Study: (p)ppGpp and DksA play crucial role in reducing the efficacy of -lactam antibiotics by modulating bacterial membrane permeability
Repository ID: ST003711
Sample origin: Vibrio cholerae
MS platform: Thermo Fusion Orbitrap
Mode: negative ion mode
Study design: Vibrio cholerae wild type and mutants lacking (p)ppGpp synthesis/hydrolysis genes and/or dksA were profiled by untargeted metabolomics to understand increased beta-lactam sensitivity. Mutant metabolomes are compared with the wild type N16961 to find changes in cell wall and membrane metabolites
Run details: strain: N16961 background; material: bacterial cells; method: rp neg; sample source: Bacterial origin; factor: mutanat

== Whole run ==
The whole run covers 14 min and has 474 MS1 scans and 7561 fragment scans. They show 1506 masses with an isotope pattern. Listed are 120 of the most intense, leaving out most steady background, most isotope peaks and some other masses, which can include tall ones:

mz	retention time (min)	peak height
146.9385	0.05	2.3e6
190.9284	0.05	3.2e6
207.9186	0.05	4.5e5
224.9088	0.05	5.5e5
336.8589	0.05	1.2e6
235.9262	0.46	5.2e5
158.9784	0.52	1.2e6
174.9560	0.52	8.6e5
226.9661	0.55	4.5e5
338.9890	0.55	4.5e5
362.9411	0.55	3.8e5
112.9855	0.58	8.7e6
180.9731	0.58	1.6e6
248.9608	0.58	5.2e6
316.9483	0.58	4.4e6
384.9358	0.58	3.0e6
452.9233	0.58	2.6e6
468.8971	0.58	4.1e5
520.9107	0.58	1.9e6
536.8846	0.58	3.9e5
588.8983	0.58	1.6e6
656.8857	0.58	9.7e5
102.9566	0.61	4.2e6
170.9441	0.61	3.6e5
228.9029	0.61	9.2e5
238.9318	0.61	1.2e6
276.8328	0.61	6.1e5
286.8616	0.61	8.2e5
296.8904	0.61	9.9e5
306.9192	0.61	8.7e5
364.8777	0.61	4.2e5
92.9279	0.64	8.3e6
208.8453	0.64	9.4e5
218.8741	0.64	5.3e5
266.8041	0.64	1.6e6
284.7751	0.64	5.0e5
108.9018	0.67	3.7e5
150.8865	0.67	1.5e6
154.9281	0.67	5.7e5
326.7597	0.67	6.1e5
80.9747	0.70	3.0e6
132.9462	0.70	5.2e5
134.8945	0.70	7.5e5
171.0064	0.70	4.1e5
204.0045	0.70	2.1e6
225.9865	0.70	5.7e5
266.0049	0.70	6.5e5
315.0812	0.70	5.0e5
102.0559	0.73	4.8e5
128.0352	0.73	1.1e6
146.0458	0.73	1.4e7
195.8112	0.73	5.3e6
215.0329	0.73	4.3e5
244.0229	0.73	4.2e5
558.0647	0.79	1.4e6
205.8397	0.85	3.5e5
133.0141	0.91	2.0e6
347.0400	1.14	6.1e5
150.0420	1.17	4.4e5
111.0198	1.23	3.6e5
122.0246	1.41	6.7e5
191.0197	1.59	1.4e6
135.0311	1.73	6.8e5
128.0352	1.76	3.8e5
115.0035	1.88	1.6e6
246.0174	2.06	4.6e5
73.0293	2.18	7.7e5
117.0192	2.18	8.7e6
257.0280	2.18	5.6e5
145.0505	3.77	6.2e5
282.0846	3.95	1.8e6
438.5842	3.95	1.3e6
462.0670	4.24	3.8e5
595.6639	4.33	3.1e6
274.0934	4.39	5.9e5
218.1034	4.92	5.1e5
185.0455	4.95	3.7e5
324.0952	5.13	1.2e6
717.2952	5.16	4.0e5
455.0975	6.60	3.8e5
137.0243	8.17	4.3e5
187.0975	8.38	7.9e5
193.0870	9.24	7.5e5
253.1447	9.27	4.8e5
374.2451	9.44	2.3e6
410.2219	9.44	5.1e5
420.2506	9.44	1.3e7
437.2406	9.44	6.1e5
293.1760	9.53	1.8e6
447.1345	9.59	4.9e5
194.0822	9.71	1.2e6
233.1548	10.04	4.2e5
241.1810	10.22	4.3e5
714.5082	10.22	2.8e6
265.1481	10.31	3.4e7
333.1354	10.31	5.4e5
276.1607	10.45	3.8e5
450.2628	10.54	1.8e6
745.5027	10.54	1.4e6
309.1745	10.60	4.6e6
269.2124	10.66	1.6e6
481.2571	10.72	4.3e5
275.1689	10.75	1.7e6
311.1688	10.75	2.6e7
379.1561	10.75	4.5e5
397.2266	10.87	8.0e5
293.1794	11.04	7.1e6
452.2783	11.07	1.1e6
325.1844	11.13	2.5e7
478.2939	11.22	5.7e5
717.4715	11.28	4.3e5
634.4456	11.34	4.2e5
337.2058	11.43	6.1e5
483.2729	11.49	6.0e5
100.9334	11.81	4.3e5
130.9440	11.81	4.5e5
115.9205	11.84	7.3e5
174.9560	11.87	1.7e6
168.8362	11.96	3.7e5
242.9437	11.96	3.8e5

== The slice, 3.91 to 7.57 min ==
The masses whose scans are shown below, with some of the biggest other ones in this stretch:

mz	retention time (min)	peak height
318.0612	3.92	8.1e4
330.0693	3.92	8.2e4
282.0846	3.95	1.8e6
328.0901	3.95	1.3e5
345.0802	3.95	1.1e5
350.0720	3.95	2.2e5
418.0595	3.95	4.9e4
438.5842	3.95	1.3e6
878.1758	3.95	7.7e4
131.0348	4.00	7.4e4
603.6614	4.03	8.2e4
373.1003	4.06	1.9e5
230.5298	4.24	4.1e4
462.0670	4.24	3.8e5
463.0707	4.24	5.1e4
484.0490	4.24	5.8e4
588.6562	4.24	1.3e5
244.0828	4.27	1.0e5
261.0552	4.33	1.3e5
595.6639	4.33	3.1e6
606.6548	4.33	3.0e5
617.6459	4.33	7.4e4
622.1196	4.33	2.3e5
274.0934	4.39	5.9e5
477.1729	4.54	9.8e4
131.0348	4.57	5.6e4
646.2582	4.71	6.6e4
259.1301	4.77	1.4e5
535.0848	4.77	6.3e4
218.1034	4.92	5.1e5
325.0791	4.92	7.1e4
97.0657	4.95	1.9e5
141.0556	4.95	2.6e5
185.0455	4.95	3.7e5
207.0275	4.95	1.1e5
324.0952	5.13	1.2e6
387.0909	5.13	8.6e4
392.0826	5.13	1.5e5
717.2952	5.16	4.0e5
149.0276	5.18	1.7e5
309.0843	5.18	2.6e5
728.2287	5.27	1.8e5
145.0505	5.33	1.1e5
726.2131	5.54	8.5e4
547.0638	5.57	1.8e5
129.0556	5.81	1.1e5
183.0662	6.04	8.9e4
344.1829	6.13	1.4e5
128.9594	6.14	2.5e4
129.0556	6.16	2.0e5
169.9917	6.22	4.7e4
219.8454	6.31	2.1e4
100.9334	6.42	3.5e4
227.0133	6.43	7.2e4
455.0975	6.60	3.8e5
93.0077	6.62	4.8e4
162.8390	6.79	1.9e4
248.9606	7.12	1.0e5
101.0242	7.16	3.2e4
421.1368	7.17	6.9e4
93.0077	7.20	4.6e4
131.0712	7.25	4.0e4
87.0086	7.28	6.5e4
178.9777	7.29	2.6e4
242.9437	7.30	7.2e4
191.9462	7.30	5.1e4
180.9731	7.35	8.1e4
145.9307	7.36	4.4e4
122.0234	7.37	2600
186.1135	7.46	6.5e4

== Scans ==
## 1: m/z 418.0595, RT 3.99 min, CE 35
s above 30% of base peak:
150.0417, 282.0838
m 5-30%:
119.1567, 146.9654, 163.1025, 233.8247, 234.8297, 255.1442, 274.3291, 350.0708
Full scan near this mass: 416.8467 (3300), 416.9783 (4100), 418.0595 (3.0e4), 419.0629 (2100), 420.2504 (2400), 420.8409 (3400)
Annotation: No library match. No formula scored well.

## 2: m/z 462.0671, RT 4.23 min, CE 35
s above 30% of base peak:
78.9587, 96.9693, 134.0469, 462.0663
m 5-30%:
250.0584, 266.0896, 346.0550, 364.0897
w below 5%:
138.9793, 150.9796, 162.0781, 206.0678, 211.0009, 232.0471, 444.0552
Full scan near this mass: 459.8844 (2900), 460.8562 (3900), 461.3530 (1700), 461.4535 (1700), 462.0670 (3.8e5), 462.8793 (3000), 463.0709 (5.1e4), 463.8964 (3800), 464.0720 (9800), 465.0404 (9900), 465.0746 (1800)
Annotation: Best structure, with high confidence: N(6)-(1,2-dicarboxyethyl)-AMP, O=C(O)CC(Nc1ncnc2c1ncn2C1OC(COP(=O)(O)O)C(O)C1O)C(=O)O (C14H18N5O11P, [M-H]-). (p = 0.93). Class: Purine nucleotides.
Peak formulas, by exact mass:
  462.0663: precursor
  444.0552: C14H15N5O10P- loss of H2O
  364.0897: C14H14N5O7- loss of H3PO4
  346.0550: C10H13N5O7P-
  266.0896: C10H12N5O4-
  250.0584: C9H8N5O4-
  134.0469: C5H4N5- deprotonated adenine
  96.9693: H2O4P- dihydrogen phosphate
  78.9587: O3P- metaphosphate
Candidates for C14H18N5O11P [M-H]-, with the chance of each:
  N(6)-(1,2-dicarboxyethyl)-AMP, O=C(O)CC(Nc1ncnc2c1ncn2C1OC(COP(=O)(O)O)C(O)C1O)C(=O)O 93%
  other 7%

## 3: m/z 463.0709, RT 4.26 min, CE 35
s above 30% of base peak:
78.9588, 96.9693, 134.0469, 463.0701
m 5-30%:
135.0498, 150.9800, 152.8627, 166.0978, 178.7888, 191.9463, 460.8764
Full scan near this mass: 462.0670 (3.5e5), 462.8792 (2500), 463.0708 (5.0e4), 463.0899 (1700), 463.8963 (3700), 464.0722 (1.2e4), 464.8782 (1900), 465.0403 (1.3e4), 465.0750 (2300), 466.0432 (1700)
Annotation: [M-H]- of C14H18N5O11P, probably N(6)-(1,2-dicarboxyethyl)-AMP, O=C(O)CC(Nc1ncnc2c1ncn2C1OC(COP(=O)(O)O)C(O)C1O)C(=O)O. (p = 0.85) Class: Purine nucleotides. What was isolated is the M+1 isotope of that ion.

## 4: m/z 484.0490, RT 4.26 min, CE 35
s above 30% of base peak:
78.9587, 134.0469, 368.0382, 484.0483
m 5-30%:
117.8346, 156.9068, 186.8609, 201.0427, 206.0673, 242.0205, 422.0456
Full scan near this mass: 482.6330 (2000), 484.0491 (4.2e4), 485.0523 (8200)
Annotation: Appears at about the same time as scan 2, and the two masses fit one molecule, C14H18N5O11P, as [M-H]- there and [M+Na-2H]- here. So this ion is probably C14H16N5NaO11P-.
Peak formulas, by exact mass:
  484.0483: precursor
  78.9587: O3P-

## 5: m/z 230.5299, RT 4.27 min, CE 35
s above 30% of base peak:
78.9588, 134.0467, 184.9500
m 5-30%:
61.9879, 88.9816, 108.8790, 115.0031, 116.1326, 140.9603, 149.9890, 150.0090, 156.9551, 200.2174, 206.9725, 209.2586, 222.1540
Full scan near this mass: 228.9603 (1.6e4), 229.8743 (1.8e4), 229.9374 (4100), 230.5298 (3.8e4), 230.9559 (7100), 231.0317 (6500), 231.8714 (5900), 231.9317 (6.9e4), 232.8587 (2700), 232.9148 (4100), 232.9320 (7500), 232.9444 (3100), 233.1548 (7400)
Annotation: Likely inorganic or metal-containing ion. (p = 0.80)

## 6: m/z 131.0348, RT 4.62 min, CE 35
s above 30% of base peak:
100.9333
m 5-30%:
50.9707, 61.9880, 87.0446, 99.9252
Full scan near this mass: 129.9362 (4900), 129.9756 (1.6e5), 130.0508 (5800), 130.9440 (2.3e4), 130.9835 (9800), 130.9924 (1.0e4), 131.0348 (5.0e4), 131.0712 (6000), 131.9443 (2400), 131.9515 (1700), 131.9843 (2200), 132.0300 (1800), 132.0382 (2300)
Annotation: Tentative composition C5H7O4-. Some main peaks are unassigned, so the spectrum may be mixed.

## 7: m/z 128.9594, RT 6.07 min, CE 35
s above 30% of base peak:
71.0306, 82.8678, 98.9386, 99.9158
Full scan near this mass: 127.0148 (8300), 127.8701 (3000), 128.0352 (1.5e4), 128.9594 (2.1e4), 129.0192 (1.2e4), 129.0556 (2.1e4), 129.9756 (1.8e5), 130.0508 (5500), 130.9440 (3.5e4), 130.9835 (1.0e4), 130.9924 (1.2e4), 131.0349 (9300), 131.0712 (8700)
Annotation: Likely inorganic or metal-containing ion. (p = 0.65) The spectrum may be mixed.

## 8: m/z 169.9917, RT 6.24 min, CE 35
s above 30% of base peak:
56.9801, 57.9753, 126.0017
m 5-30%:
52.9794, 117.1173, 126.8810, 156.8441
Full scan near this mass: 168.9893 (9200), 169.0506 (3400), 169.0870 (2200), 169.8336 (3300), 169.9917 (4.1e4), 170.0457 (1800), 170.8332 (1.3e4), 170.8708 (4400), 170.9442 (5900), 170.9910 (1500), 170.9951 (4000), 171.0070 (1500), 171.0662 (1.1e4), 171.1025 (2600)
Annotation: Likely formula C6H5NO3S ([M-H]-, ion C6H4NO3S-). (p = 0.96).
Peak formulas, by exact mass:
  126.0017: C5H4NOS- loss of CO2
  57.9753: CNS-
  56.9801: C2HS-
Candidates for C6H5NO3S [M-H]-, with the chance of each:
  2-acetyl-1,3-thiazole-4-carboxylic acid, CC(=O)c1nc(C(=O)O)cs1 23%
  5-acetyl-1,3-thiazole-2-carboxylic acid, CC(=O)c1cnc(C(=O)O)s1 4%
  2-acetyl-1,3-thiazole-5-carboxylic acid, CC(=O)c1ncc(C(=O)O)s1 3%
  other 70%

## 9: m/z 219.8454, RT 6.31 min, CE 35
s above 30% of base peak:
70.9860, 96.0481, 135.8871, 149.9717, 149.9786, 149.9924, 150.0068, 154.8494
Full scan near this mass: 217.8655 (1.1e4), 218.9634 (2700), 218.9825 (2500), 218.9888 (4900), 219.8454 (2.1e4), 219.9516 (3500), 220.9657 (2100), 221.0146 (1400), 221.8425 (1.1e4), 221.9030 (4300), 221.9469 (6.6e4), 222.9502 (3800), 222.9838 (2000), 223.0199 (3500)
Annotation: Likely inorganic or metal-containing ion. (p = 0.65)

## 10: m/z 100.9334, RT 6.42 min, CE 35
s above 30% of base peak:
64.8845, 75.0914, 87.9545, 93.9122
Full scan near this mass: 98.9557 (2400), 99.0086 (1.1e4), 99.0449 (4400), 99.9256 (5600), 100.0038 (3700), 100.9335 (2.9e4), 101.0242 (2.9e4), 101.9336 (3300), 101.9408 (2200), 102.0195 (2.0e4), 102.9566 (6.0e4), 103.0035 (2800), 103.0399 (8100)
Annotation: Likely inorganic or metal-containing ion. (p = 0.65)

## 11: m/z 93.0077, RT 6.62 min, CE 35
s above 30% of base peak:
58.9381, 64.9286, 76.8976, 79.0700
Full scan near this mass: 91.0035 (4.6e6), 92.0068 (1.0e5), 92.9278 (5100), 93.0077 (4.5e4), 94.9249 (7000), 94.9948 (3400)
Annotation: Likely inorganic or metal-containing ion. (p = 0.65)

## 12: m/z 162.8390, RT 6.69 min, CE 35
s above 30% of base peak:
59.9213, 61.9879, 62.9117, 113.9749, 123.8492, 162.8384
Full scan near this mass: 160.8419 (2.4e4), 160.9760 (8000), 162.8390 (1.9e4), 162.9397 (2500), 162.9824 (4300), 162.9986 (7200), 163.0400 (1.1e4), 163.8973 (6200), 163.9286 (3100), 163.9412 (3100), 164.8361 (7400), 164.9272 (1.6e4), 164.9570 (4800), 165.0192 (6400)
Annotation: Likely inorganic or metal-containing ion. (p = 0.65) The spectrum may be mixed.

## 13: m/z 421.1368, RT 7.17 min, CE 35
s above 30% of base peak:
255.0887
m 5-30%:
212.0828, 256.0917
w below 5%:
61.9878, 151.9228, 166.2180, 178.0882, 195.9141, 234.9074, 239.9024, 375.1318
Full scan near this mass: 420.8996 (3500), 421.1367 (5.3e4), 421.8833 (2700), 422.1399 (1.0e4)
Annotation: Composition C18H21N4O8-; not identified further. (p = 1.00). Class: Pteridines and derivatives.
Peak formulas, by exact mass:
  255.0887: C13H11N4O2-
  212.0828: C12H10N3O-

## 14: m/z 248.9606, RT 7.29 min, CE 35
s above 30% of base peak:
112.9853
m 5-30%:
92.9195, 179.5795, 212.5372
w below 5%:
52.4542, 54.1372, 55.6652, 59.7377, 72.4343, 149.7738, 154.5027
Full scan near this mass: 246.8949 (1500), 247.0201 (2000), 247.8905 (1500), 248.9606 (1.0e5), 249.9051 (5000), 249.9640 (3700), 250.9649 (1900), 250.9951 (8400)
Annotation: Likely inorganic or metal-containing ion. This scan alone may not settle the call. (p = 0.78)

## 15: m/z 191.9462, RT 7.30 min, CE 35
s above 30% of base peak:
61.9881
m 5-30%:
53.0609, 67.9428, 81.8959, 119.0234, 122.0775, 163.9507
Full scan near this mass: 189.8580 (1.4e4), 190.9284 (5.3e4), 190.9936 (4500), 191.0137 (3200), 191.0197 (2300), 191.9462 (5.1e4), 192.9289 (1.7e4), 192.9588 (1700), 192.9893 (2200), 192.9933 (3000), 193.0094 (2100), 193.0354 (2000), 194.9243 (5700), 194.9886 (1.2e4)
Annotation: Likely inorganic or metal-containing ion. This scan alone may not settle the call. (p = 0.78)

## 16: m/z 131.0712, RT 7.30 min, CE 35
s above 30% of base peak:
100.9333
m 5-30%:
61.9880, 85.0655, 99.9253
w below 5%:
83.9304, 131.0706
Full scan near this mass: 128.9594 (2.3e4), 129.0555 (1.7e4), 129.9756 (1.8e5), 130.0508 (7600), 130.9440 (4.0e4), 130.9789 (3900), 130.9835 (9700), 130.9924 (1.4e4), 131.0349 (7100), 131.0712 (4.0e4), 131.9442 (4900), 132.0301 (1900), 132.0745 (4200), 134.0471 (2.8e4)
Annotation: Likely inorganic or metal-containing ion. (p = 0.80) The spectrum may be mixed.

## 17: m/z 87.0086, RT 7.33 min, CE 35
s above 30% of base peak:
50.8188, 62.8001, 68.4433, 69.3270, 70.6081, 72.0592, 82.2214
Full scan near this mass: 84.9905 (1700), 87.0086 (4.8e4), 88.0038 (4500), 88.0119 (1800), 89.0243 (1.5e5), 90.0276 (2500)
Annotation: Tentative composition C3H3O3-. May be an in-source fragment. Some main peaks are unassigned, so the spectrum may be mixed.

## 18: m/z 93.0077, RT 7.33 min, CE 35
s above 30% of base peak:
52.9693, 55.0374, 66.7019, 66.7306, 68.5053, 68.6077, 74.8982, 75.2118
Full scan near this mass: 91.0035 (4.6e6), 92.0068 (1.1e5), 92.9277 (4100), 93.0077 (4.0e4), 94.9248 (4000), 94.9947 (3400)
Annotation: Likely inorganic or metal-containing ion. This scan alone may not settle the call. (p = 0.78)

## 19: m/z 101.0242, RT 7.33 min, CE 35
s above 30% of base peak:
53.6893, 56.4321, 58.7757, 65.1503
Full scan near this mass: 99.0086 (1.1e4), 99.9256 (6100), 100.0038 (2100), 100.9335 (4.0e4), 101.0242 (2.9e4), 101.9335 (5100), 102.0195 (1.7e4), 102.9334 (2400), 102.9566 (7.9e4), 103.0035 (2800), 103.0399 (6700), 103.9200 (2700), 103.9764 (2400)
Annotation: Composition C4H5O3-; not identified further. This scan alone may not settle the call. Some main peaks are unassigned, so the spectrum may be mixed. The spectrum may be mixed.

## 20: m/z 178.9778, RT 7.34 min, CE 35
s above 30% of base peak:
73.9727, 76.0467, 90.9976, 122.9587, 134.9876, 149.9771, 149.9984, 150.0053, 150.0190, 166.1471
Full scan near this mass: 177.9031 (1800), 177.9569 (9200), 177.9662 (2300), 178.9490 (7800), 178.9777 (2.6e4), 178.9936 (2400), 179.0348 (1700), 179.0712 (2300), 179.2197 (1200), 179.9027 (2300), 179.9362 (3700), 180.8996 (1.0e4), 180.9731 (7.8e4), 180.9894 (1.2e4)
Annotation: Likely inorganic or metal-containing ion. This scan alone may not settle the call. (p = 0.78)

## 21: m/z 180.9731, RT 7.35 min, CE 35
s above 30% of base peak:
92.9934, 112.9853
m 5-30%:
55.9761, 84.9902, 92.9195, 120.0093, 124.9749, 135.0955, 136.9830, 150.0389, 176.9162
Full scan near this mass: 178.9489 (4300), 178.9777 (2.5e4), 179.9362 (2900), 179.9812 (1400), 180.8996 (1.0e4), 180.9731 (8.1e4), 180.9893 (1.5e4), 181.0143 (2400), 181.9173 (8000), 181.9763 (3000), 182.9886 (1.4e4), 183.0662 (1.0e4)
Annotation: [M-H+HCOONa]- of C2HF3O2, probably Trifluoroacetic acid, O=C(O)C(F)(F)F. (p = 0.75). Class: Carboxylic acids and derivatives. Another ion of the same compound would help confirm this.
Peak formulas, by exact mass:
  136.9830: C2HF3NaO2- loss of CO2
  112.9853: C2F3O2- loss of CHNaO2
  84.9902: CF3O- loss of C2HNaO3

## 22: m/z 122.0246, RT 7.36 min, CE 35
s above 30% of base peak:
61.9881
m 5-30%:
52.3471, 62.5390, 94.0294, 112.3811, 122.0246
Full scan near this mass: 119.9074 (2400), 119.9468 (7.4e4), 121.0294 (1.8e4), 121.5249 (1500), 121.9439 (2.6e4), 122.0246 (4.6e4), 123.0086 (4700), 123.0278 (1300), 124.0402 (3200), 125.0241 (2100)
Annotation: Tentative composition C6H4NO2-. Some main peaks are unassigned, so the spectrum may be mixed.

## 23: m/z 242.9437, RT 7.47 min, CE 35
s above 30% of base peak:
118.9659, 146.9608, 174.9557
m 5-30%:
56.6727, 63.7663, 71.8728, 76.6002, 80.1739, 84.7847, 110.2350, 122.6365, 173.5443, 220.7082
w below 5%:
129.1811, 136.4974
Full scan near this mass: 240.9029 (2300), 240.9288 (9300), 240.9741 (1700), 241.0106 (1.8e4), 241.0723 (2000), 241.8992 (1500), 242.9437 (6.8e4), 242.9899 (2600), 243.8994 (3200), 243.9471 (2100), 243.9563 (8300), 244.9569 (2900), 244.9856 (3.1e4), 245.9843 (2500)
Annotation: Likely inorganic or metal-containing ion. This scan alone may not settle the call. (p = 0.78)

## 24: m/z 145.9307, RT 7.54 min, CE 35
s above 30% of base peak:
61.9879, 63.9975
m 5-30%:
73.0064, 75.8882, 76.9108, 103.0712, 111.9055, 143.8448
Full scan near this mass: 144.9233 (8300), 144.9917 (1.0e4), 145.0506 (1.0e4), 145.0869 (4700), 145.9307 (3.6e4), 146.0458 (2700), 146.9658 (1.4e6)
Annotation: Likely inorganic or metal-containing ion. (p = 0.65)

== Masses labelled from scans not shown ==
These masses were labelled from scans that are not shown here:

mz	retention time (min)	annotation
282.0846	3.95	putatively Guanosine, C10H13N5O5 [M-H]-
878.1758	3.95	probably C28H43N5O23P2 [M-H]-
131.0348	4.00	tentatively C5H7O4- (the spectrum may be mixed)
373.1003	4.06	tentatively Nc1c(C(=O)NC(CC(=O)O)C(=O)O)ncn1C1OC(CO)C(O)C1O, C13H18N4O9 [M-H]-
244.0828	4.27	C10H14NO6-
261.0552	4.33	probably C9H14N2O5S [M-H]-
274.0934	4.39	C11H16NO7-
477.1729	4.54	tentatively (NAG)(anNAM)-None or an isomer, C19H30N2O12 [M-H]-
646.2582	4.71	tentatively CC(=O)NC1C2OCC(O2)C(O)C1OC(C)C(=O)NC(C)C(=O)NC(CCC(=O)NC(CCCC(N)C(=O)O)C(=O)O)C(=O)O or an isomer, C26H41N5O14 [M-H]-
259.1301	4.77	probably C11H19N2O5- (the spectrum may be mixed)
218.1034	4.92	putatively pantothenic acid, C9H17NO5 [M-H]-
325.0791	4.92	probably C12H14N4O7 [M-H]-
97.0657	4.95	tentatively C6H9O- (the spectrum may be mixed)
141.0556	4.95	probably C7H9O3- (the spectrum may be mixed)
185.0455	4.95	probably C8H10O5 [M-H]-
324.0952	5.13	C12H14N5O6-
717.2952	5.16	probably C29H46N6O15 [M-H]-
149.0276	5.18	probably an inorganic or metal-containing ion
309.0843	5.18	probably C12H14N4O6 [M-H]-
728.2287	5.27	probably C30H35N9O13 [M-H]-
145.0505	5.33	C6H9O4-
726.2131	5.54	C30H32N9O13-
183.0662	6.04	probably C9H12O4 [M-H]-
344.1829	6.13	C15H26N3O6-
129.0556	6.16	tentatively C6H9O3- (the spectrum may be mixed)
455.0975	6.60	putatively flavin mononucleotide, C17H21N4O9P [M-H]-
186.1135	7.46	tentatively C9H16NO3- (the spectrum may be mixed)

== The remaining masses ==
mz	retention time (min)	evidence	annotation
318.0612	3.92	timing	probably [M+Cl]- of the molecule that gives 282.0846 (putatively Guanosine)
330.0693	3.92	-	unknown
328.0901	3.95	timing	probably [M+HCOO]- of the molecule that gives 282.0846 (putatively Guanosine)
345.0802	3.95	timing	probably [M+NO3]- of the molecule that gives 282.0846 (putatively Guanosine)
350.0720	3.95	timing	probably [M-H+HCOONa]- of the molecule that gives 282.0846 (putatively Guanosine)
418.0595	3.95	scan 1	unknown
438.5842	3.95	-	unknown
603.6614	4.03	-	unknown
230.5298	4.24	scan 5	probably an inorganic or metal-containing ion
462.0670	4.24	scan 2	N(6)-(1,2-dicarboxyethyl)-AMP, C14H18N5O11P [M-H]-
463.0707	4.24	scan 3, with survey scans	probably an isotope peak of 462.0670
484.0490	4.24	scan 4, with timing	probably [M+Na-2H]- of the molecule that gives 462.0670 (N(6)-(1,2-dicarboxyethyl)-AMP)
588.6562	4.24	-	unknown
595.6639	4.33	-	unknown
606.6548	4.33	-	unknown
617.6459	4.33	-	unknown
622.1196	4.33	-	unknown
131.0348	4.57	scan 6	tentatively C5H7O4- (the spectrum may be mixed)
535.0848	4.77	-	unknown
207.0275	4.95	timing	probably [M+Na-2H]- of the molecule that gives 185.0455 (C8H10O5)
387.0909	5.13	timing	probably [M+NO3]- of the molecule that gives 324.0952 (C12H15N5O6)
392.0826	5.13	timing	probably [M-H+HCOONa]- of the molecule that gives 324.0952 (C12H15N5O6)
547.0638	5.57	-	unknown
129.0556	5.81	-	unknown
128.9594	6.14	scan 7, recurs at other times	probably an inorganic or metal-containing ion (perhaps background, or a peak's tail)
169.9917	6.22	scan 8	probably C6H5NO3S [M-H]-
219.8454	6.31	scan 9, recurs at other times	probably an inorganic or metal-containing ion (perhaps background, or a peak's tail)
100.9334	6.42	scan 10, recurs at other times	probably an inorganic or metal-containing ion (perhaps background, or a peak's tail)
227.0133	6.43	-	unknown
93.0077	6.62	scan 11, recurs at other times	probably an inorganic or metal-containing ion (perhaps background, or a peak's tail)
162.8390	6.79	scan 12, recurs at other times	probably an inorganic or metal-containing ion (perhaps background, or a peak's tail)
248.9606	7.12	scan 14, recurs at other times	probably an inorganic or metal-containing ion (perhaps background, or a peak's tail)
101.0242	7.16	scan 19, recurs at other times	probably C4H5O3- (the spectrum may be mixed) (perhaps background, or a peak's tail)
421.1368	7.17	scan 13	C18H21N4O8-
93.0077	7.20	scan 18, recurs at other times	probably an inorganic or metal-containing ion (perhaps background, or a peak's tail)
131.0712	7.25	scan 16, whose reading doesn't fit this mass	unknown
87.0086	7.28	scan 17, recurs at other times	tentatively C3H3O3- (the spectrum may be mixed) (perhaps background, or a peak's tail)
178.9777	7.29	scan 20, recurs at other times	probably an inorganic or metal-containing ion (perhaps background, or a peak's tail)
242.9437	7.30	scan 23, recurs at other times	probably an inorganic or metal-containing ion (perhaps background, or a peak's tail)
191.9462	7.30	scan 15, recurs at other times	probably an inorganic or metal-containing ion (perhaps background, or a peak's tail)
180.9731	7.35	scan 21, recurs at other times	likely Trifluoroacetic acid, C2HF3O2 [M-H+HCOONa]-, usually a lab contaminant (perhaps background, or a peak's tail)
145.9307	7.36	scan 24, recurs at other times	probably an inorganic or metal-containing ion (perhaps background, or a peak's tail)
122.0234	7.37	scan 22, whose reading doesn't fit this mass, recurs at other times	unknown (perhaps background, or a peak's tail)

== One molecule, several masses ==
- At 3.95 min, 5 masses probably come from one molecule, putatively Guanosine (C10H13N5O5): 282.0846 [M-H]-, 328.0901 [M+HCOO]-, 318.0612 [M+Cl]-, 345.0802 [M+NO3]- and 350.0720 [M-H+HCOONa]-.
- At 4.24 min, 2 masses probably come from one molecule, N(6)-(1,2-dicarboxyethyl)-AMP (C14H18N5O11P): 462.0670 [M-H]- and 484.0490 [M+Na-2H]-.
- At 4.95 min, 2 masses probably come from one molecule, C8H10O5: 185.0455 [M-H]- and 207.0275 [M+Na-2H]-.
- At 5.13 min, 3 masses probably come from one molecule, C12H15N5O6: 324.0952 [M-H]-, 387.0909 [M+NO3]- and 392.0826 [M-H+HCOONa]-.